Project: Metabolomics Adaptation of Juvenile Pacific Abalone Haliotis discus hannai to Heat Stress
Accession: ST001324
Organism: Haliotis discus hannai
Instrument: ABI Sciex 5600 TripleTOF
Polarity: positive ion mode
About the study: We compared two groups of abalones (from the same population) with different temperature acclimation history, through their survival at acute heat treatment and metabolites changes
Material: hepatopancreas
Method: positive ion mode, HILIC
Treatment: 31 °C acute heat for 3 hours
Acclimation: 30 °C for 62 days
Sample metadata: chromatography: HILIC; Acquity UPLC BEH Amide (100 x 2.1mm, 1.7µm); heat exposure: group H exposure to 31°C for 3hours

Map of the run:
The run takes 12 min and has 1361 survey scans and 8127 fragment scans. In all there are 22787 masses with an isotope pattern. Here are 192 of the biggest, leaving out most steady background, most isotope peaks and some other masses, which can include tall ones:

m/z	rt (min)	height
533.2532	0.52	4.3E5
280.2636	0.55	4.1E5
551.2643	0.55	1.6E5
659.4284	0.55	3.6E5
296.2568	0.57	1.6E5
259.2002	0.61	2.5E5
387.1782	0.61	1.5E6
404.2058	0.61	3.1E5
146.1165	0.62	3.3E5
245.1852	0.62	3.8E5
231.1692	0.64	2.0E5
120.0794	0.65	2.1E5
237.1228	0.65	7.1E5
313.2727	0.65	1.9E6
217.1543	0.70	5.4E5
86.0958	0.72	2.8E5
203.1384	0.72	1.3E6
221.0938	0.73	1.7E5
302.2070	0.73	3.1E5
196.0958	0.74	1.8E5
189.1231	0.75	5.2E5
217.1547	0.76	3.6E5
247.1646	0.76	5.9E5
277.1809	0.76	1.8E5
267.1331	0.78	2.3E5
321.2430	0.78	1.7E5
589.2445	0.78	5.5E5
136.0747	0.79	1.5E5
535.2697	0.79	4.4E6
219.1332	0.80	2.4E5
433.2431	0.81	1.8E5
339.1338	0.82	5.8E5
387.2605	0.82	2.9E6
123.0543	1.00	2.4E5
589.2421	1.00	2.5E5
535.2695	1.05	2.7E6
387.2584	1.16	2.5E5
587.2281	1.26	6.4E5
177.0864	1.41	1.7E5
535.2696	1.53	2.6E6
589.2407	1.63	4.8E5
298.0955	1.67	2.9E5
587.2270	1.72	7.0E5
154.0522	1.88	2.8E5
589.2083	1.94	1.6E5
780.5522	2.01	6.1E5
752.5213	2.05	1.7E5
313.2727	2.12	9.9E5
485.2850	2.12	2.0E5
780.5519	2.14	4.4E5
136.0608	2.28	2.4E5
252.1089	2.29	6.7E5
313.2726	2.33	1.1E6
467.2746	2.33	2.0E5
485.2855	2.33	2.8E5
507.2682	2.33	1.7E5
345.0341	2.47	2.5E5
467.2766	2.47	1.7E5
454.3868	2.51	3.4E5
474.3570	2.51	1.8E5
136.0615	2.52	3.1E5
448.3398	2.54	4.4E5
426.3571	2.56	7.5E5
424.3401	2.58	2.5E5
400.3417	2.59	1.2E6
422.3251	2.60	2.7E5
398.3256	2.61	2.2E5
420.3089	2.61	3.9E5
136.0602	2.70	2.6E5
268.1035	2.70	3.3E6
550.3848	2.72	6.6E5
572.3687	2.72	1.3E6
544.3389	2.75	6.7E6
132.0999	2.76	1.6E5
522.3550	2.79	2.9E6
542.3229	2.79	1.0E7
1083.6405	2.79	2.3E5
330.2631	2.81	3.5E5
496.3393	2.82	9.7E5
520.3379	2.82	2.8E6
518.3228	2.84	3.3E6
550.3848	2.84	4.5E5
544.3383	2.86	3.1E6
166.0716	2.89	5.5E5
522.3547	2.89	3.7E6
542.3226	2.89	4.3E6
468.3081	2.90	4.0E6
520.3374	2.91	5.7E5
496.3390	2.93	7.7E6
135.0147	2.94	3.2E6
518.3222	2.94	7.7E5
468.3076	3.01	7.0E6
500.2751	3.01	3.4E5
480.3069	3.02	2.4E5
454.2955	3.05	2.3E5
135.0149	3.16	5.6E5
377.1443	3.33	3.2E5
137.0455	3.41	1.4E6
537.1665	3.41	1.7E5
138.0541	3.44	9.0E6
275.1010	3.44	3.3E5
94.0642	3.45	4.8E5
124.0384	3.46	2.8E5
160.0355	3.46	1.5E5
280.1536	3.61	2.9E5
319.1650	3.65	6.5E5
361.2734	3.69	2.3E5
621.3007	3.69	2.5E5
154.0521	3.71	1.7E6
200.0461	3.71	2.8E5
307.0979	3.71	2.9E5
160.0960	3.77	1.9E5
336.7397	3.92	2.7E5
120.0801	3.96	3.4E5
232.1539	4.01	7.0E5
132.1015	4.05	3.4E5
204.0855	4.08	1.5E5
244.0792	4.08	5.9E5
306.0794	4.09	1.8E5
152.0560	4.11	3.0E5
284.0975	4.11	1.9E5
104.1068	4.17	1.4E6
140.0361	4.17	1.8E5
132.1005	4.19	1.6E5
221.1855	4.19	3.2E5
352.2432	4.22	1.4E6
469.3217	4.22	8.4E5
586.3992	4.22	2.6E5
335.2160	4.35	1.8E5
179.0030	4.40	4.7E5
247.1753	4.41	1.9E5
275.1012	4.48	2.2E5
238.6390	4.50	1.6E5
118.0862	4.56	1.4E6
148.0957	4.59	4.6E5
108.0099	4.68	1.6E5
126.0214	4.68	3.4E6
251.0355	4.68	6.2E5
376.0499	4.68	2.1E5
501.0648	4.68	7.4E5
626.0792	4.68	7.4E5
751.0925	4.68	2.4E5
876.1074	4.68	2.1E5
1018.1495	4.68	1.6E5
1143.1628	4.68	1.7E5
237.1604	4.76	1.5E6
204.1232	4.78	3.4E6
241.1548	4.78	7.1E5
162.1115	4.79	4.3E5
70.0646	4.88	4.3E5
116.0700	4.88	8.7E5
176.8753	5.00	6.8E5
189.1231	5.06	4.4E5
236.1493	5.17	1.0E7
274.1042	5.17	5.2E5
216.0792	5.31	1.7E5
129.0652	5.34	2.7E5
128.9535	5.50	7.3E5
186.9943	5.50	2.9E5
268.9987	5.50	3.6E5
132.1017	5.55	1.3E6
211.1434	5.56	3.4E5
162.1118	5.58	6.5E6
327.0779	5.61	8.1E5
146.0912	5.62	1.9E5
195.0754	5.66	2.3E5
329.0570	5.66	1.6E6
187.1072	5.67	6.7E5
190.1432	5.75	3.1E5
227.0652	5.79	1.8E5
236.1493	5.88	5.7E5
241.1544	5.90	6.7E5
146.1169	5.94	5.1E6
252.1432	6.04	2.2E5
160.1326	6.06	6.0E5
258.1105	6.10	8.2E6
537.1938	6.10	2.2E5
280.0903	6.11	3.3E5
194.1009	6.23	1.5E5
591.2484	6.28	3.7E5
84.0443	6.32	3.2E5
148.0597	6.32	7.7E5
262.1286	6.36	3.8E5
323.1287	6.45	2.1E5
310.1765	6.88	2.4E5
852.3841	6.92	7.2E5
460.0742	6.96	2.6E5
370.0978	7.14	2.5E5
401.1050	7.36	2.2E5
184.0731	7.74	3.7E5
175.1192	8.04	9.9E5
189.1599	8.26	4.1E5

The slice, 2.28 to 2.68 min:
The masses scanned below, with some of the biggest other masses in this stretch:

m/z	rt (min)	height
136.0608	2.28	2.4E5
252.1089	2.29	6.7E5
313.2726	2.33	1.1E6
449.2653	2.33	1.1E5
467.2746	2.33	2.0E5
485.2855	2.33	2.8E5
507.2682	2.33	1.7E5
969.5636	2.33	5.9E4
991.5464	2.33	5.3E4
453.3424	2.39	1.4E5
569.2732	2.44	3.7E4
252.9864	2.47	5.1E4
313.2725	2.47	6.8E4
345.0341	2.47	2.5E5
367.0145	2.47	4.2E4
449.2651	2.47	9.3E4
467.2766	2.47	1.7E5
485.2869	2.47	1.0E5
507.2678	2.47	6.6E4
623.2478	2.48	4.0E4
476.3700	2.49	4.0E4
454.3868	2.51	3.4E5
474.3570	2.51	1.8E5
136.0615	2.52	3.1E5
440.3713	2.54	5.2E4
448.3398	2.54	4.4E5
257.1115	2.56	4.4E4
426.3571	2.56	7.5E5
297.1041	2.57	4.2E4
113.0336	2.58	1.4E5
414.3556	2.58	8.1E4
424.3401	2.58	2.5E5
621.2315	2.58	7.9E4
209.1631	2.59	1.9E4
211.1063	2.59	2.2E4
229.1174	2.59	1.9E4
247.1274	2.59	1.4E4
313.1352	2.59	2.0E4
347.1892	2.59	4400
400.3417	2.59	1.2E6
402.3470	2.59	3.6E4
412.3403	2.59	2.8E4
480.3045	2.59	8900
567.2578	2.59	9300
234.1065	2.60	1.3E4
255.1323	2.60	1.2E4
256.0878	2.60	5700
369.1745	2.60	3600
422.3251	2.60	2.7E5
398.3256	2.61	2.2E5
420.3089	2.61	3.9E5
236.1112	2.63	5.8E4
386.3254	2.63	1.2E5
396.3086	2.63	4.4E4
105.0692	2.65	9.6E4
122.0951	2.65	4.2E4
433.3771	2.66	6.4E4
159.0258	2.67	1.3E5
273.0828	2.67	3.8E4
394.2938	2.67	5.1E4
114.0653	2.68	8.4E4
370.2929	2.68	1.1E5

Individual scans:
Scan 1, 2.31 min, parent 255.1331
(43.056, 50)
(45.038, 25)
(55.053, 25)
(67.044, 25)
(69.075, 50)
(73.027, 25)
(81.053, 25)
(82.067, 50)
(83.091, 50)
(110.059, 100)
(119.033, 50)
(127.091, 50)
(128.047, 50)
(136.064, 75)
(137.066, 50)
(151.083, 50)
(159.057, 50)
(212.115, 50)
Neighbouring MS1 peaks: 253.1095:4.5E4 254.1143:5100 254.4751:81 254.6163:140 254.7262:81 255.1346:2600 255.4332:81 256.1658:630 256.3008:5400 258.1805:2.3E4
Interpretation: Fragments with one fitting formula: 82.067 C5H8N+, 55.053 C4H7+. No formula scored well. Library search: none.

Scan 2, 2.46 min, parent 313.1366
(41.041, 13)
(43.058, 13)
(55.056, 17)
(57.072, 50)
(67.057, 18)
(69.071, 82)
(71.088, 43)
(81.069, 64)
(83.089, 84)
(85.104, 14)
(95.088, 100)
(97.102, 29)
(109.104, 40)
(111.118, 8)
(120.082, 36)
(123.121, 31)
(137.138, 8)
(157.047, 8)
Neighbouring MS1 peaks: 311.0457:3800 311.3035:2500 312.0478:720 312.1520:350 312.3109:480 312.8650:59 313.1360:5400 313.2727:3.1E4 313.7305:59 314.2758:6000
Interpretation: Best ion formula, uncertain: C14H21N2O6+. The call may need more than this one scan. The spectrum may be mixed.

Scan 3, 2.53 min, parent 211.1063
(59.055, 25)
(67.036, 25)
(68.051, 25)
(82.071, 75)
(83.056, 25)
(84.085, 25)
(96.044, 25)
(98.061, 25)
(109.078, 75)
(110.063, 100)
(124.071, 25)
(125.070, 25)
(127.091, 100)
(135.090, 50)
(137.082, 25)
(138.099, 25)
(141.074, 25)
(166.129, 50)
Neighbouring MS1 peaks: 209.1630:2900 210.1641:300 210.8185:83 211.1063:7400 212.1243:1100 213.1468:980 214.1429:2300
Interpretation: Best ion formula, uncertain: C10H15N2O3+. This scan alone may not settle the call. Much of the strong signal is not assigned to this ion.

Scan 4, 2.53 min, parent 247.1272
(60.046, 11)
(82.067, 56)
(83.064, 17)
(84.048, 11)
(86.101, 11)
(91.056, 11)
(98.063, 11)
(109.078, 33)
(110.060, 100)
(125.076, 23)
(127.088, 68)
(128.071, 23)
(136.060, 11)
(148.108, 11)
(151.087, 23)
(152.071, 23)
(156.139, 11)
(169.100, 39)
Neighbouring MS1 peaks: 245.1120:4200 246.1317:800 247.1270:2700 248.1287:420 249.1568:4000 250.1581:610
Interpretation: [M+H]+ of C10H18N2O5; a weak lead is 2,4-diacetamido-2,4,6-trideoxy-altrose, CC(=O)NC1C(C)OC(O)C(NC(C)=O)C1O or something close to it. Confidence 0.50.
Peak assignments:
- m/z 60.046 C2H6NO+ (C8H13NO4 lost)
- m/z 82.067 C5H8N+ (C5H11NO5 lost)
- m/z 91.056 C7H7+
- m/z 109.078 C6H9N2+ (C4H10O5 lost)
- m/z 110.060 C6H8NO+ (C4H11NO4 lost)
- m/z 127.088 C6H11N2O+ (C4H8O4 lost)
- m/z 128.071 C6H10NO2+ (C4H9NO3 lost)
- m/z 136.060 C4H10NO4+ (C6H9NO lost)
- m/z 151.087 C8H11N2O+
- m/z 152.071 C8H10NO2+
- m/z 156.139 C9H18NO+ (CHNO4 lost)
- m/z 169.100 C8H13N2O2+ (C2H6O3 lost)
Structure candidates for C10H18N2O5 [M+H]+, most likely first:
- 2,4-diacetamido-2,4,6-trideoxy-altrose, CC(=O)NC1C(C)OC(O)C(NC(C)=O)C1O, p=39%
- CC(=O)NC1C(O)OC(C)C(O)C1NC(C)=O, p=10%
- CC(=O)NC(C(O)O)C1OC(C)C1NC(C)=O, p=4%
- other, p=47%

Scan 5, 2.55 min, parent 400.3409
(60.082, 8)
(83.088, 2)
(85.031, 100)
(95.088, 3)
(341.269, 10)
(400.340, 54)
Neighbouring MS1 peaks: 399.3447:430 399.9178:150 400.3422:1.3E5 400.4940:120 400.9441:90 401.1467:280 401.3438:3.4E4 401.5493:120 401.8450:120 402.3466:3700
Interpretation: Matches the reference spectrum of CAR 16:0: C23H45NO4, ion [M+H]+. The spectrum gives chain length, not branching or attachment site.
Peak assignments:
- m/z 60.082 C3H10N+
- m/z 341.269 C20H37O4+ (C3H9N lost)

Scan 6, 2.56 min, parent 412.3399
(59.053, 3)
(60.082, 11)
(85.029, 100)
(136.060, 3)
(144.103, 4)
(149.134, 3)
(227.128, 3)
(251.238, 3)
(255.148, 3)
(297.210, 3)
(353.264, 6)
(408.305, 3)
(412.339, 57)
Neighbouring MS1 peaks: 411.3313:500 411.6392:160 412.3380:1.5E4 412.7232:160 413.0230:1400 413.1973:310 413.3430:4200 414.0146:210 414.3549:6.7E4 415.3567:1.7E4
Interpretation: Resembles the [M]+ spectrum of CAR 12:0 (m/z 344.2795); the precursor differs by +C5H8. (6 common, 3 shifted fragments) Ion formula C24H46NO4+. The formula is firmer than the structure.
Peak assignments:
- m/z 60.082 C3H10N+
- m/z 85.029 C4H5O2+
- m/z 144.103 C7H14NO2+
- m/z 149.134 C11H17+
- m/z 251.238 C17H31O+ (C7H15NO3 lost)

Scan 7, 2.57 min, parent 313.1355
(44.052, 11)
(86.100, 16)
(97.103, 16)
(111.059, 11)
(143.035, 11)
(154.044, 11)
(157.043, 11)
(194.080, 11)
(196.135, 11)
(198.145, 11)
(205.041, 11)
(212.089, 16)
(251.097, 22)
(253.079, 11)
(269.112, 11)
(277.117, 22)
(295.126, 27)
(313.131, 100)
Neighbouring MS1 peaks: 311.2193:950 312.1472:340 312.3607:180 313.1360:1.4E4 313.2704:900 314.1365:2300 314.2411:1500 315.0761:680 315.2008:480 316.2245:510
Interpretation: Neutral losses: 2 H2O to 277.117. Fragments with one fitting formula: 97.103 C7H13+. No formula scored well. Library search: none.

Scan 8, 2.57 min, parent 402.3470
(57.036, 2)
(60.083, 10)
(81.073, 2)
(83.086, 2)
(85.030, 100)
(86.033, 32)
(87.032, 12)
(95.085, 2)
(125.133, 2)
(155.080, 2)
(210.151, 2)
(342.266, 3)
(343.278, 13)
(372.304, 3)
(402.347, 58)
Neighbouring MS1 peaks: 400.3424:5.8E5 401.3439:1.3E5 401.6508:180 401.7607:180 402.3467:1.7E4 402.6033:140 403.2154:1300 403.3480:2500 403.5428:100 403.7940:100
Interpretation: Neutral losses: C3H9N to 343.278. Fragments with one fitting formula: 85.030 C4H5O2+. No formula scored well. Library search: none.

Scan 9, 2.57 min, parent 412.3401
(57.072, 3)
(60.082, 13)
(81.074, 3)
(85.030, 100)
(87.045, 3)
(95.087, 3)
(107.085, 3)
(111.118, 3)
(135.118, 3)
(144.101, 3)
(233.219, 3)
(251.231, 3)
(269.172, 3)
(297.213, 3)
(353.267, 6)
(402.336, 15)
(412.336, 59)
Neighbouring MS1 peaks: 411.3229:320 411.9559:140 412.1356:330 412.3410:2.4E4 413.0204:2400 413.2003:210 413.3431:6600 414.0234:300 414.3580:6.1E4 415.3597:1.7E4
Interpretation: [M+H]+ of CAR 17:1, C24H45NO4 (rule-based lipid annotation).
Peak assignments:
- m/z 60.082 C3H10N+
- m/z 85.030 C4H5O2+

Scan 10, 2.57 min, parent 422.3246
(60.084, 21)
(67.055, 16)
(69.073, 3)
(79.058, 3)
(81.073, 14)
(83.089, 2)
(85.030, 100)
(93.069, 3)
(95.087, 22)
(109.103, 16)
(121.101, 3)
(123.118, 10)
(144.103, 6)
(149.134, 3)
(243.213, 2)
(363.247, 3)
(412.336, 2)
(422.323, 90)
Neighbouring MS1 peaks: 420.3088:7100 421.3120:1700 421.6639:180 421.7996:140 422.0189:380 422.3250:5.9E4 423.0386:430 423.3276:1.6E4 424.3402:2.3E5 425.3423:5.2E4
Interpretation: Appears at about the same time as scan 5, and the two masses fit one molecule, C23H45NO4, as [M+H]+ there and [M+Na]+ here. Without that clue: Fragments with one fitting formula: 123.118 C9H15+, 109.103 C8H13+, 95.087 C7H11+, 85.030 C4H5O2+, 67.055 C5H7+. No formula scored well. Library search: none.

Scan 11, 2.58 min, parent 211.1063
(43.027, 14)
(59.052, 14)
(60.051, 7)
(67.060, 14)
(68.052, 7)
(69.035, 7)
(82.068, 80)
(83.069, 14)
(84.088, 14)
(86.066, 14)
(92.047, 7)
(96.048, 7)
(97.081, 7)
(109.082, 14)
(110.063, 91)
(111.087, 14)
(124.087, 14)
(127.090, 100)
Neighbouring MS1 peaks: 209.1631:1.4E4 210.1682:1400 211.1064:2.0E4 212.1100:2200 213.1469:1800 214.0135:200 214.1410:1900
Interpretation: Appears at about the same time as scan 4, and the two masses fit one molecule, C10H18N2O5, as [M+H]+ there and [M+H-2H2O]+ here. So this ion is probably C10H15N2O3+.

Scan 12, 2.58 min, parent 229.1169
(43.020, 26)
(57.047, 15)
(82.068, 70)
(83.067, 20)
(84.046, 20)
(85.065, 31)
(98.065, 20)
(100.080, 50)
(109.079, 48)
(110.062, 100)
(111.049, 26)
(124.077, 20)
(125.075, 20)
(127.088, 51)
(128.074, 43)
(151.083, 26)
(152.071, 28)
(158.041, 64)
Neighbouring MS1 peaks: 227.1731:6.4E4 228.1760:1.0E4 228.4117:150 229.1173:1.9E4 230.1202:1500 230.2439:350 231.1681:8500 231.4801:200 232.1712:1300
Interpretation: Best ion formula, uncertain: C10H17N2O4+. This ion alone may not settle the call. Much of the strong signal is not assigned to this ion.

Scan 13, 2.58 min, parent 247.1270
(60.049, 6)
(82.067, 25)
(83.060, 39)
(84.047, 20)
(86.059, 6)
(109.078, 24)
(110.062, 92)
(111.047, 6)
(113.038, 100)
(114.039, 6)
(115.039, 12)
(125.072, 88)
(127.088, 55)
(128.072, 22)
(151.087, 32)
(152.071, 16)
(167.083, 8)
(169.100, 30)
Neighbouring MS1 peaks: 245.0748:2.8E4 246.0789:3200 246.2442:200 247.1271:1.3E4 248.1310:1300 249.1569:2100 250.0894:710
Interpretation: Ion C10H19N2O5+, likely [M+H]+ of C10H18N2O5; structure open. Confidence 0.89.
Peak assignments:
- m/z 82.067 C5H8N+ (C5H11NO5 lost)
- m/z 83.060 C4H7N2+ (C6H12O5 lost)
- m/z 86.059 C4H8NO+ (C6H11NO4 lost)
- m/z 109.078 C6H9N2+ (C4H10O5 lost)
- m/z 110.062 C6H8NO+ (C4H11NO4 lost)
- m/z 125.072 C6H9N2O+ (C4H10O4 lost)
- m/z 127.088 C6H11N2O+ (C4H8O4 lost)
- m/z 128.072 C6H10NO2+ (C4H9NO3 lost)
- m/z 151.087 C8H11N2O+
- m/z 152.071 C8H10NO2+
- m/z 167.083 C8H11N2O2+
- m/z 169.100 C8H13N2O2+ (C2H6O3 lost)
Structure candidates for C10H18N2O5 [M+H]+, most likely first:
- CC(=O)NC1C(O)OC(C)C(O)C1NC(C)=O, p=13%
- 2,4-diacetamido-2,4,6-trideoxy-altrose, CC(=O)NC1C(C)OC(O)C(NC(C)=O)C1O, p=11%
- other, p=76%

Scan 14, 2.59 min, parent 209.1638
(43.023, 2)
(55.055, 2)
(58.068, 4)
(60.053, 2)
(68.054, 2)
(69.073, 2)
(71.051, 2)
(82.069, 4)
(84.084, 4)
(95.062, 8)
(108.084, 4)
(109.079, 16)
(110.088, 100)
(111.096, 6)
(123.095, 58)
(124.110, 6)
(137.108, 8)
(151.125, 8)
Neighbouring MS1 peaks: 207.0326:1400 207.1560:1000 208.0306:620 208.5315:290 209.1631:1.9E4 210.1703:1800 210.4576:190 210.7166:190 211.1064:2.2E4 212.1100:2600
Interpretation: Fragments with one fitting formula: 151.125 C9H15N2+. No formula scored well. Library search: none.

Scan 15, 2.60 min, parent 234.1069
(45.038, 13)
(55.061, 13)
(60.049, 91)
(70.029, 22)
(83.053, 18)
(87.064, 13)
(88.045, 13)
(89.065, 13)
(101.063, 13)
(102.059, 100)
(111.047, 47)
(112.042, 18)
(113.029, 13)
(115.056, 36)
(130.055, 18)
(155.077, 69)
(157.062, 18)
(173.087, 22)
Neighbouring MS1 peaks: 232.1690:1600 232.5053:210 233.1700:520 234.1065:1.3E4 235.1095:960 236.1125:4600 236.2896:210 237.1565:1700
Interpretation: Fragments with one fitting formula: 115.056 C9H7+, 70.029 C3H4NO+. No formula scored well. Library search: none.

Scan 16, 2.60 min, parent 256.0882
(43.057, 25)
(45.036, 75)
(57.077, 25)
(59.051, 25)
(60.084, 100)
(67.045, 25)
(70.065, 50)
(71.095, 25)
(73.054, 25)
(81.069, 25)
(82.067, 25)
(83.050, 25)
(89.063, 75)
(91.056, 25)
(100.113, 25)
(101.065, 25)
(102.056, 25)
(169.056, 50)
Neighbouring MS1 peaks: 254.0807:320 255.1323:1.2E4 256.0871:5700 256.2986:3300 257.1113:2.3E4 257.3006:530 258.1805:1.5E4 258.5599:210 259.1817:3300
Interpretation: Fragments with one fitting formula: 102.056 C4H8NO2+, 100.113 C6H14N+, 82.067 C5H8N+, 70.065 C4H8N+, 59.051 C3H7O+. No formula scored well. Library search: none.

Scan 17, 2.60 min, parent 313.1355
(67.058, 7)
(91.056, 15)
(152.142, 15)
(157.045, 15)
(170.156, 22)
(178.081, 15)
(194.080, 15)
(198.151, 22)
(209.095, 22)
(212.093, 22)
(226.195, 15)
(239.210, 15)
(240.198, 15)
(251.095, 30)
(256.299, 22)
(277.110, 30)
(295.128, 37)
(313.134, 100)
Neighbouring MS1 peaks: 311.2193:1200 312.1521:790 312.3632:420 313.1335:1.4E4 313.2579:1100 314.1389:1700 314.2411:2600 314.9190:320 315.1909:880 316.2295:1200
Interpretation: Neutral losses: H2O to 295.128. No formula scored well. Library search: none.

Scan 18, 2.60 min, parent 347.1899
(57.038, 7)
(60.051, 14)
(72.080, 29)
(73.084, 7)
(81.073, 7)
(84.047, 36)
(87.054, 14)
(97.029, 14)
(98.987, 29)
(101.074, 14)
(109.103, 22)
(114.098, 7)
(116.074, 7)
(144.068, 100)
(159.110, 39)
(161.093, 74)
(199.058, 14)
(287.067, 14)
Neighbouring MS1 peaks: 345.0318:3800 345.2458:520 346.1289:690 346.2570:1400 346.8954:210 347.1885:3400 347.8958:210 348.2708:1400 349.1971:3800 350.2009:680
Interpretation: Fragments with one fitting formula: 109.103 C8H13+, 87.054 C3H7N2O+, 72.080 C4H10N+. No formula scored well. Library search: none.

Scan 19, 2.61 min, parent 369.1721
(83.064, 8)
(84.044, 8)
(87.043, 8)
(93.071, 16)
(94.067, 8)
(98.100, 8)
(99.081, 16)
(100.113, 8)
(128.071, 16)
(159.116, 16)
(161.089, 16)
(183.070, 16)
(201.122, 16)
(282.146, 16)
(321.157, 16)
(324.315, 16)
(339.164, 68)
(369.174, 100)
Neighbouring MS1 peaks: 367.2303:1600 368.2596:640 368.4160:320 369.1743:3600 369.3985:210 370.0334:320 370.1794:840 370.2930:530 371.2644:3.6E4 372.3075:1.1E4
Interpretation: Neutral losses: CH2O to 339.164. Fragments with one fitting formula: 100.113 C6H14N+, 94.067 C6H8N+, 93.071 C7H9+. No formula scored well. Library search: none.

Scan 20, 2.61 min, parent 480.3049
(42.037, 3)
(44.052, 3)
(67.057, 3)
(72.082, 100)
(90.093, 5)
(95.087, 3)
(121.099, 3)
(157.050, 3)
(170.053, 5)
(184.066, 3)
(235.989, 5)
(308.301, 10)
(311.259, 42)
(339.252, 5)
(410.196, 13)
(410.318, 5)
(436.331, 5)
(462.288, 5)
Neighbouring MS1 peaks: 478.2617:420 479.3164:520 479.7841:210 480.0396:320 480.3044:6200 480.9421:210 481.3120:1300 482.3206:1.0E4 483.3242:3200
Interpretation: Fragments with one fitting formula: 90.093 C4H12NO+, 72.082 C4H10N+. No formula scored well. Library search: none.

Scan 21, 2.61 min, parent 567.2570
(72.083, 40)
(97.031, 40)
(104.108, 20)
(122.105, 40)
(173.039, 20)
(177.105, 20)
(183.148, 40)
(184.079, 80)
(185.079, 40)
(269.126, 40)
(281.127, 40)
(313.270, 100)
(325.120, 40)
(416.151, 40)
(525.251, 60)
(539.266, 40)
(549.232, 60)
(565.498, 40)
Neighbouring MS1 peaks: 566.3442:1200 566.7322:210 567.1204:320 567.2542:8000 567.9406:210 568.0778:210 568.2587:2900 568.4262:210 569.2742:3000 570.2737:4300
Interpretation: Neutral losses: CO to 539.266, C2H2O to 525.251. Fragments with one fitting formula: 104.108 C5H14NO+, 72.083 C4H10N+. No formula scored well. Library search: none.

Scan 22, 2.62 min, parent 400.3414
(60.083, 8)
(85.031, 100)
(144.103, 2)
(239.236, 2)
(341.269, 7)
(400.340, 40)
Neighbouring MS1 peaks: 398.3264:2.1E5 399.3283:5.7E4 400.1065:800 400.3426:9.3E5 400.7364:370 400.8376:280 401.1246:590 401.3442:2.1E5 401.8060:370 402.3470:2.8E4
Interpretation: Best ion formula, uncertain: C23H46NO4+. The call may need more than this one scan. Much of the strong signal is not assigned to this ion.

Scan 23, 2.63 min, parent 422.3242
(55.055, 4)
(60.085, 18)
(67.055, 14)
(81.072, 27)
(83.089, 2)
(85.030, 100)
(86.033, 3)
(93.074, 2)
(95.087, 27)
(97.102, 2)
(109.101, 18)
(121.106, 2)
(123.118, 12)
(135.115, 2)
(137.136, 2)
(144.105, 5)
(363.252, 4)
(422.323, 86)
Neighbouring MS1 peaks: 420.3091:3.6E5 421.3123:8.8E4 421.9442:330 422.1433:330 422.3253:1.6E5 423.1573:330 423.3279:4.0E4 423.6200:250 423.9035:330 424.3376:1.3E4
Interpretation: Elutes with scan 5, and together they fit one molecule, C23H45NO4, as [M+H]+ there and [M+Na]+ here. Going by this scan only: Fragments with one fitting formula: 123.118 C9H15+, 95.087 C7H11+, 85.030 C4H5O2+, 81.072 C6H9+, 67.055 C5H7+. No formula scored well. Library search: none.

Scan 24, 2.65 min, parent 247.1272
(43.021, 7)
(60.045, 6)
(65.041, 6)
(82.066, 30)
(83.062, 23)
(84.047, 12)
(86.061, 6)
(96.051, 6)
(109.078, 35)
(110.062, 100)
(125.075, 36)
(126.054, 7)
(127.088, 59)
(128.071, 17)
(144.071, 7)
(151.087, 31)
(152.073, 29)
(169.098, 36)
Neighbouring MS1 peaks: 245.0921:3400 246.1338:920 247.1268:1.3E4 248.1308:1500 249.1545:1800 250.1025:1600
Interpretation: [M+H]+ of C10H18N2O5; a weak lead is 2,4-diacetamido-2,4,6-trideoxy-altrose, CC(=O)NC1C(C)OC(O)C(NC(C)=O)C1O or something close to it. Confidence 0.51.
Peak assignments:
- m/z 60.045 C2H6NO+ (C8H13NO4 lost)
- m/z 82.066 C5H8N+ (C5H11NO5 lost)
- m/z 83.062 C4H7N2+ (C6H12O5 lost)
- m/z 86.061 C4H8NO+ (C6H11NO4 lost)
- m/z 109.078 C6H9N2+ (C4H10O5 lost)
- m/z 110.062 C6H8NO+ (C4H11NO4 lost)
- m/z 127.088 C6H11N2O+ (C4H8O4 lost)
- m/z 128.071 C6H10NO2+ (C4H9NO3 lost)
- m/z 151.087 C8H11N2O+
- m/z 152.073 C8H10NO2+
- m/z 169.098 C8H13N2O2+ (C2H6O3 lost)
Structure candidates for C10H18N2O5 [M+H]+, most likely first:
- 2,4-diacetamido-2,4,6-trideoxy-altrose, CC(=O)NC1C(C)OC(O)C(NC(C)=O)C1O, p=39%
- CC(=O)NC1C(O)OC(C)C(O)C1NC(C)=O, p=10%
- CC(=O)NC(C(O)O)C1OC(C)C1NC(C)=O, p=4%
- other, p=47%

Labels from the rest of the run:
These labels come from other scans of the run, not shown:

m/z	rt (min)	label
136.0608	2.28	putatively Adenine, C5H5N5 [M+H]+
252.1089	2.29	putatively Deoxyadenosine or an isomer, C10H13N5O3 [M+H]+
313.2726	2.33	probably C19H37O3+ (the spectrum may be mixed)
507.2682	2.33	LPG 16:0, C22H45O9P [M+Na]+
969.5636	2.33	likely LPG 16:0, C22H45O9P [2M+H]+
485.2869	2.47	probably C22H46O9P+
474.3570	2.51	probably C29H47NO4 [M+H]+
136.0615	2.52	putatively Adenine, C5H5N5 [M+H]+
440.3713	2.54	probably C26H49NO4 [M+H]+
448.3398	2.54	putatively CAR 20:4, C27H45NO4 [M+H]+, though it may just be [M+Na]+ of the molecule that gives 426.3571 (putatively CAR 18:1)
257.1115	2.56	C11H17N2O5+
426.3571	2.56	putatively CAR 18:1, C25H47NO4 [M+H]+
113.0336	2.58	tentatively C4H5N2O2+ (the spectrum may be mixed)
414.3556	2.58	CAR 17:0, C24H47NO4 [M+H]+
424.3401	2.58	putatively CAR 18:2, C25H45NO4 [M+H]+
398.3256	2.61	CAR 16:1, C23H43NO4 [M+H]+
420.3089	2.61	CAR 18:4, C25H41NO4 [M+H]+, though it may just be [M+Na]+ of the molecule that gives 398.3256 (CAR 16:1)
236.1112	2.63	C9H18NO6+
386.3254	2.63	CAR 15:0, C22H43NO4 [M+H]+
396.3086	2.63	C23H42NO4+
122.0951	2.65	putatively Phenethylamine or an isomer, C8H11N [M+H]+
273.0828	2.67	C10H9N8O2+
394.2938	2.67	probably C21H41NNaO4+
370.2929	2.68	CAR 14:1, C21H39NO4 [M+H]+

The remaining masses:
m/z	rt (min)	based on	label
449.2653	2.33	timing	probably [M+H-2H2O]+ of the molecule that gives 969.5636 (likely LPG 16:0)
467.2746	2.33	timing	probably [M+H-H2O]+ of the molecule that gives 969.5636 (likely LPG 16:0)
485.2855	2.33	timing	probably [M+H]+ of the molecule that gives 507.2682 (LPG 16:0)
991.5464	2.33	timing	probably [2M+Na]+ of the molecule that gives 507.2682 (LPG 16:0)
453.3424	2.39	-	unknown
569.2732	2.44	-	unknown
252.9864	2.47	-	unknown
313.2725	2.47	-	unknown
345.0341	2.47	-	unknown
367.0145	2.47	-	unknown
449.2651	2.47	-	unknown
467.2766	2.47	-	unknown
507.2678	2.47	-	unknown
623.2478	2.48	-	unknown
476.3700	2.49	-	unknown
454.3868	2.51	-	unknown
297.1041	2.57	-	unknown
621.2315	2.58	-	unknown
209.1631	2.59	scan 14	unknown
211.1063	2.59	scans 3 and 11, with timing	probably [M+H-2H2O]+ of the molecule that gives 247.1274 (tentatively 2,4-diacetamido-2,4,6-trideoxy-altrose or an isomer)
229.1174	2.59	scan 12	tentatively C10H17N2O4+ (the spectrum may be mixed)
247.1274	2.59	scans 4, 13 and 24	tentatively 2,4-diacetamido-2,4,6-trideoxy-altrose or an isomer, C10H18N2O5 [M+H]+
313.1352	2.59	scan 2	tentatively C14H21N2O6+ (the spectrum may be mixed)
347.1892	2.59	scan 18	unknown
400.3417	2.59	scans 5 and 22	putatively CAR 16:0, C23H45NO4 [M+H]+
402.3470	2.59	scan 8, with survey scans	probably an isotope peak of 400.3417
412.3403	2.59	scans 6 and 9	CAR 17:1, C24H45NO4 [M+H]+
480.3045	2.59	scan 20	unknown
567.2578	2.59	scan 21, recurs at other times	unknown (perhaps background, or a peak's tail)
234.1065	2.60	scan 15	unknown
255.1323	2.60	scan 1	unknown
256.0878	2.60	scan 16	unknown
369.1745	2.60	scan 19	unknown
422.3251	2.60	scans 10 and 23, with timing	probably [M+Na]+ of the molecule that gives 400.3417 (putatively CAR 16:0)
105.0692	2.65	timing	probably [M+H-NH3]+ of the molecule that gives 122.0951 (putatively Phenethylamine or an isomer)
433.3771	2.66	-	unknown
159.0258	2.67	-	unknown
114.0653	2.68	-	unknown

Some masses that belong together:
- At 2.33 min, 3 masses probably come from one molecule, LPG 16:0 (C22H45O9P): 507.2682 [M+Na]+, 485.2855 [M+H]+ and 991.5464 [2M+Na]+.
- At 2.33 min, 3 masses probably come from one molecule, likely LPG 16:0 (C22H45O9P): 969.5636 [2M+H]+, 467.2746 [M+H-H2O]+ and 449.2653 [M+H-2H2O]+.
- At 2.59 min, 2 masses probably come from one molecule, putatively CAR 16:0 (C23H45NO4): 400.3417 [M+H]+ and 422.3251 [M+Na]+.
- At 2.59 min, 2 masses probably come from one molecule, tentatively 2,4-diacetamido-2,4,6-trideoxy-altrose or an isomer (C10H18N2O5): 247.1274 [M+H]+ and 211.1063 [M+H-2H2O]+.
- At 2.65 min, 2 masses probably come from one molecule, putatively Phenethylamine or an isomer (C8H11N): 122.0951 [M+H]+ and 105.0692 [M+H-NH3]+.